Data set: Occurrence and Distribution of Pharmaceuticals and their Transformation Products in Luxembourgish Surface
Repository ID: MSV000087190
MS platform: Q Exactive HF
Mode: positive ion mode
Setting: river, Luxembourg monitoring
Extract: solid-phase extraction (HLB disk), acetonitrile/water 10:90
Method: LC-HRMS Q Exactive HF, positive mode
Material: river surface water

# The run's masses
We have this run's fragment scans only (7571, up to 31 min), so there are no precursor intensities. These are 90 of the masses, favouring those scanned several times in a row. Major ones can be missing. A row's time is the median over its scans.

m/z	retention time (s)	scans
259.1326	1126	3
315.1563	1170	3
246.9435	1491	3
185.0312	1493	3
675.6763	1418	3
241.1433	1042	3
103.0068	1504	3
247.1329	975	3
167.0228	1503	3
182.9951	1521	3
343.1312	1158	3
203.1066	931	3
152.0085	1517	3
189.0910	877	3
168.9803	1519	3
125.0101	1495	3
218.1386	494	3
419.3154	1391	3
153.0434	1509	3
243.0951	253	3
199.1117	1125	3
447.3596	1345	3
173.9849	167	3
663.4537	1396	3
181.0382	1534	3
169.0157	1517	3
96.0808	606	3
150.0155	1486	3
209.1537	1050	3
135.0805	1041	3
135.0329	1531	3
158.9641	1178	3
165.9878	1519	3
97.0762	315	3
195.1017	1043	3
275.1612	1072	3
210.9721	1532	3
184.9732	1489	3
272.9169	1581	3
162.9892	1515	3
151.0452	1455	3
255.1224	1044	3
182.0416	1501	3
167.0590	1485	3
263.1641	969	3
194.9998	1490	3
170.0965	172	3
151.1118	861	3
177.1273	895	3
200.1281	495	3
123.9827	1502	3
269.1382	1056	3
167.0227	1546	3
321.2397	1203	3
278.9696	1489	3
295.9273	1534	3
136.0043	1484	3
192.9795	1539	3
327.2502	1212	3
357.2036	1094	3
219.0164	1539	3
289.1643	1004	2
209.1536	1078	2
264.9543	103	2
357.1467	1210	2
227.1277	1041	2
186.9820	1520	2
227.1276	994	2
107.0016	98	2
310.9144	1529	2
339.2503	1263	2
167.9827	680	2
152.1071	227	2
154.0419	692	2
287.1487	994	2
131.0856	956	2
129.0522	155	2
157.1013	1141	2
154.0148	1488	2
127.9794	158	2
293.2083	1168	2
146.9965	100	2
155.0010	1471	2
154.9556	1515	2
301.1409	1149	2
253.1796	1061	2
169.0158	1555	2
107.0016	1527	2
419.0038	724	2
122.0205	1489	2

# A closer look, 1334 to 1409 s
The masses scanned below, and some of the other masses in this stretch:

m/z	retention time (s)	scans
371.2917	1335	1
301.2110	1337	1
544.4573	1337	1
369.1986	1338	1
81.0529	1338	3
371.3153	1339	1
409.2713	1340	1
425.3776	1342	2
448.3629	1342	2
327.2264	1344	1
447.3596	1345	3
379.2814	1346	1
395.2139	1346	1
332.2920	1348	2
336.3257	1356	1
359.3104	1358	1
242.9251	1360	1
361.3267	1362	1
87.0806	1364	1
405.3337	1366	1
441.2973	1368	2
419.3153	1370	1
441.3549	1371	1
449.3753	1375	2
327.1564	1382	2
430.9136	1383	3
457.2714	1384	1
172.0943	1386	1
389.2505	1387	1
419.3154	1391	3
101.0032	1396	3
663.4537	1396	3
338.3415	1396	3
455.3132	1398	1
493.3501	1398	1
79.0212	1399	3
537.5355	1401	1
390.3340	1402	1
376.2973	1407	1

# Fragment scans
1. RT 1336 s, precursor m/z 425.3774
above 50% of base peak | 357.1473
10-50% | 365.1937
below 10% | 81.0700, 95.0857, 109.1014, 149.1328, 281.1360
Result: Fragments with one fitting formula: 109.1014 C8H13+, 95.0857 C7H11+, 81.0700 C6H9+.

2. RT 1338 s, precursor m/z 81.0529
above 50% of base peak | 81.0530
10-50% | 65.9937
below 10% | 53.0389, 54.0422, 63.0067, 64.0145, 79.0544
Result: No annotation.

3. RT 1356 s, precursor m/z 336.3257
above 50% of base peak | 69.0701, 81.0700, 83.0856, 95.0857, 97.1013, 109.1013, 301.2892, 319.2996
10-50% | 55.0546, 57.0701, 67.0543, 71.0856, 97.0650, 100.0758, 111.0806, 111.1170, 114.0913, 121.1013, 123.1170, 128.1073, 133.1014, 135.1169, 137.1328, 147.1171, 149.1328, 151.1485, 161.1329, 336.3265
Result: Likely formula C22H41NO ([M+H]+, ion C22H42NO+).
Annotated peaks:
  55.0546 C4H7+
  57.0701 C4H9+
  67.0543 C5H7+
  69.0701 C5H9+
  71.0856 C5H11+
  81.0700 C6H9+
  83.0856 C6H11+
  95.0857 C7H11+
  97.0650 C6H9O+
  97.1013 C7H13+
  100.0758 C5H10NO+
  109.1013 C8H13+
  111.0806 C7H11O+
  111.1170 C8H15+
  114.0913 C6H12NO+
  121.1013 C9H13+
  123.1170 C9H15+
  128.1073 C7H14NO+
  133.1014 C10H13+
  135.1169 C10H15+
  137.1328 C10H17+
  147.1171 C11H15+
  149.1328 C11H17+
  151.1485 C11H19+
  161.1329 C12H17+
  301.2892 C22H37+ loss of H2O + NH3
  319.2996 C22H39O+ loss of NH3
  336.3265 precursor

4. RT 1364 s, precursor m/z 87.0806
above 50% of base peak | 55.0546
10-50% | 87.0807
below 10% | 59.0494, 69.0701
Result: Likely formula C5H10O ([M+H]+, ion C5H11O+). Class: Organooxygen compounds.
Annotated peaks:
  55.0546 C4H7+ loss of CH4O
  59.0494 C3H7O+ loss of C2H4
  69.0701 C5H9+ loss of H2O
  87.0807 precursor
Ranked candidates for C5H10O [M+H]+:
  Pentanal, CCCCC=O (0.06)
  2-Pentanone, CCCC(C)=O (0.05)
  Isovaleraldehyde, CC(C)CC=O (0.05)
  not listed (0.84)

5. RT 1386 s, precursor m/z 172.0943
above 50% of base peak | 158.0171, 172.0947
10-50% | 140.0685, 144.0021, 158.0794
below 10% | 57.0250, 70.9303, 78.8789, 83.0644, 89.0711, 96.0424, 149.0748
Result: Probably not a sample metabolite as such: magnesium adduct ion, MgC7H16O3+.

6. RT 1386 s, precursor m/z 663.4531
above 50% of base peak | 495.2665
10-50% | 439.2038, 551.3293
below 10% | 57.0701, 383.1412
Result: Neutral formula C42H63O4P ([M+H]+); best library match Tris(2,4-di-tert-butylphenyl)phosphate, SMILES CC(C)(C)c1ccc(OP(=O)(Oc2ccc(C(C)(C)C)cc2C(C)(C)C)Oc2ccc(C(C)(C)C)cc2C(C)(C)C)c(C(C)(C)C)c1. Class: Organic phosphoric acids and derivatives.
Annotated peaks:
  383.1412 C22H24O4P+
  439.2038 C26H32O4P+
  495.2665 C30H40O4P+
  551.3293 C34H48O4P+

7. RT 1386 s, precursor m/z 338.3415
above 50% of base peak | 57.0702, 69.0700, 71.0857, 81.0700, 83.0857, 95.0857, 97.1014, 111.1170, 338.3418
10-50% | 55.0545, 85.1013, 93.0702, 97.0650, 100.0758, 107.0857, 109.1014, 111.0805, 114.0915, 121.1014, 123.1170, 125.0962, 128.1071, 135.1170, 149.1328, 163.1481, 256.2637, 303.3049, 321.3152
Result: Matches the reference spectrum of FA 22:1 amide: C22H43NO, ion [M+H]+. Double-bond position and branching are not determined.
Annotated peaks:
  57.0702 C4H9+
  69.0700 C5H9+
  71.0857 C5H11+
  81.0700 C6H9+
  83.0857 C6H11+
  85.1013 C6H13+
  93.0702 C7H9+
  95.0857 C7H11+
  97.0650 C6H9O+
  97.1014 C7H13+
  100.0758 C5H10NO+
  107.0857 C8H11+
  109.1014 C8H13+
  111.0805 C7H11O+
  111.1170 C8H15+
  114.0915 C6H12NO+
  121.1014 C9H13+
  123.1170 C9H15+
  125.0962 C8H13O+
  128.1071 C7H14NO+
  135.1170 C10H15+
  149.1328 C11H17+
  163.1481 C12H19+
  303.3049 C22H39+ loss of H2O + NH3
  321.3152 C22H41O+ loss of NH3
  338.3418 precursor

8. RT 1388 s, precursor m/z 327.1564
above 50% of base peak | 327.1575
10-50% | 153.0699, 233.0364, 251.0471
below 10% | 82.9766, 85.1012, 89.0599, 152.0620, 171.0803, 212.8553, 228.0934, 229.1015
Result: Best ion formula, uncertain: C18H24NaO4+. This scan alone may not settle the call.

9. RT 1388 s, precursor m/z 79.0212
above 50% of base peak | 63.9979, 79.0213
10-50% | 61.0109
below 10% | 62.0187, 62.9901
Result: [M+H]+ of C2H6OS: Dimethyl sulfoxide, C[S+](C)[O-].
Annotated peaks:
  61.0109 C2H5S+ loss of H2O
  79.0213 precursor
Ranked candidates for C2H6OS [M+H]+:
  Dimethyl sulfoxide, C[S+](C)[O-] (0.90)
  not listed (0.10)

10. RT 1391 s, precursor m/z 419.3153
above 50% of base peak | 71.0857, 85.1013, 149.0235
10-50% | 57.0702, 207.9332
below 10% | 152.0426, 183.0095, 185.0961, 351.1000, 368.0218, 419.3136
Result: Candidate ion formulas, none certain: C26H43O4+, score 0.87. If right, neutral C26H42O4, [M+H]+. Under C26H43O4+: assigned ions: 149.0235 C8H5O3+, 85.1013 C6H13+, 71.0857 C5H11+, 57.0702 C4H9+. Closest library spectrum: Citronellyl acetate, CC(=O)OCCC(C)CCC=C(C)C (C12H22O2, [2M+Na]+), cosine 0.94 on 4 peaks; too weak to name it.

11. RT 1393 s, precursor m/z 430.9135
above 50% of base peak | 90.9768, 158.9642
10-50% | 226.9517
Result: Likely salt cluster ion.

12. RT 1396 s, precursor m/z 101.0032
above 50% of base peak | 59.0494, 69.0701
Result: The ion is C2H6NaOS+. This ion alone may not settle the call.

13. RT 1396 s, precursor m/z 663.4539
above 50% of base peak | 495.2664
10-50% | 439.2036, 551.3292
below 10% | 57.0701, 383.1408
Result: Neutral formula C42H63O4P ([M+H]+); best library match Tris(2,4-di-tert-butylphenyl)phosphate, SMILES CC(C)(C)c1ccc(OP(=O)(Oc2ccc(C(C)(C)C)cc2C(C)(C)C)Oc2ccc(C(C)(C)C)cc2C(C)(C)C)c(C(C)(C)C)c1.
Annotated peaks:
  383.1408 C22H24O4P+
  439.2036 C26H32O4P+
  495.2664 C30H40O4P+
  551.3292 C34H48O4P+

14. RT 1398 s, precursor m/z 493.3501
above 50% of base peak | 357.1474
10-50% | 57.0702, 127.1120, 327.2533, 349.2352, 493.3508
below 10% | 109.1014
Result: Best ion formula, uncertain: C27H50NaO6+.
Annotated peaks:
  57.0702 C4H9+
  109.1014 C8H13+
  127.1120 C8H15O+
  327.2533 C19H35O4+
  349.2352 C19H34NaO4+
  493.3508 precursor

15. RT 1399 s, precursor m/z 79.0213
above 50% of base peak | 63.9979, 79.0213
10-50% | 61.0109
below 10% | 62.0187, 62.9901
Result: [M+H]+ of C2H6OS: Dimethyl sulfoxide, C[S+](C)[O-].
Annotated peaks:
  61.0109 C2H5S+ loss of H2O
  79.0213 precursor
Ranked candidates for C2H6OS [M+H]+:
  Dimethyl sulfoxide, C[S+](C)[O-] (0.90)
  not listed (0.10)

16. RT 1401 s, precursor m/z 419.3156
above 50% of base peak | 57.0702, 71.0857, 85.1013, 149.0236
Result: The ion is best explained as C26H43O4+.
Annotated peaks:
  57.0702 C4H9+
  71.0857 C5H11+
  85.1013 C6H13+
  149.0236 C8H5O3+

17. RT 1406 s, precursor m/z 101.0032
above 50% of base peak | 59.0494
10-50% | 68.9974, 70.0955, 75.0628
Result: The ion is C2H6NaOS+. This ion alone may not settle the call.

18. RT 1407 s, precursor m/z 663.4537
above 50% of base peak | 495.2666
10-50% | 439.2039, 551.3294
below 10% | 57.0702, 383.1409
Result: C42H63O4P, seen as [M+H]+. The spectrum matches Tris(2,4-di-tert-butylphenyl)phosphate, CC(C)(C)c1ccc(OP(=O)(Oc2ccc(C(C)(C)C)cc2C(C)(C)C)Oc2ccc(C(C)(C)C)cc2C(C)(C)C)c(C(C)(C)C)c1 (MSI level 2). Compound class: Organic phosphoric acids and derivatives.
Annotated peaks:
  383.1409 C22H24O4P+
  439.2039 C26H32O4P+
  495.2666 C30H40O4P+
  551.3294 C34H48O4P+

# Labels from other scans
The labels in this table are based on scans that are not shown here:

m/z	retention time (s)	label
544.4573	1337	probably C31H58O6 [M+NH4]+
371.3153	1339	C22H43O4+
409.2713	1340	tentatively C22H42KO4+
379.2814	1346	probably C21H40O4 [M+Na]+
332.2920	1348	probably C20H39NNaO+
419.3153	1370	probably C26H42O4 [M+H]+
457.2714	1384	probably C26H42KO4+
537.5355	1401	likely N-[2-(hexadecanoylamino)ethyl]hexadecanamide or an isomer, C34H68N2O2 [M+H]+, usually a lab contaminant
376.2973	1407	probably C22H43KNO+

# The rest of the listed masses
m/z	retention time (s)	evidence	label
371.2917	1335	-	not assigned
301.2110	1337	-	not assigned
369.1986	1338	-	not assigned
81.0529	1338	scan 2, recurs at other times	not assigned (perhaps background, or a peak's tail)
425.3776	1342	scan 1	not assigned
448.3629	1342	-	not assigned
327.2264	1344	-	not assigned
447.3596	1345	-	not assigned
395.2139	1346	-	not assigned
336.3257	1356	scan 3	probably C22H41NO [M+H]+
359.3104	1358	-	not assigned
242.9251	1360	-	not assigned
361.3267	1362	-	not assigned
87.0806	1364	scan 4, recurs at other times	probably C5H10O [M+H]+ (perhaps background, or a peak's tail)
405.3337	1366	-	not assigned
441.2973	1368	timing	probably [M+Na]+ of the molecule that gives 419.3153 (C26H42O4)
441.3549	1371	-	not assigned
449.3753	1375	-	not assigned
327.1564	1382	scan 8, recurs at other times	tentatively C18H24NaO4+ (perhaps background, or a peak's tail)
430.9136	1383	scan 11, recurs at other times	probably a salt cluster ion (perhaps background, or a peak's tail)
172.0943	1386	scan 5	probably a magnesium adduct ion
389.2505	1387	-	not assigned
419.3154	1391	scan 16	C26H43O4+
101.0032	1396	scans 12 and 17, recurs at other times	probably C2H6NaOS+ (perhaps background, or a peak's tail)
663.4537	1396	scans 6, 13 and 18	putatively Tris(2,4-di-tert-butylphenyl)phosphate, C42H63O4P [M+H]+, usually a lab contaminant
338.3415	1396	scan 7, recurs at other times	putatively FA 22:1 amide, C22H43NO [M+H]+, usually a lab contaminant (perhaps background, or a peak's tail)
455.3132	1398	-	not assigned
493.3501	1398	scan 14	tentatively C27H50NaO6+
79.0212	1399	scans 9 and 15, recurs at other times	Dimethyl sulfoxide, C2H6OS [M+H]+, usually a lab contaminant (perhaps background, or a peak's tail)
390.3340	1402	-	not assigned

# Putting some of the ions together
- At 1370 s, 2 masses probably come from one molecule, C26H42O4: 419.3153 [M+H]+ and 441.2973 [M+Na]+.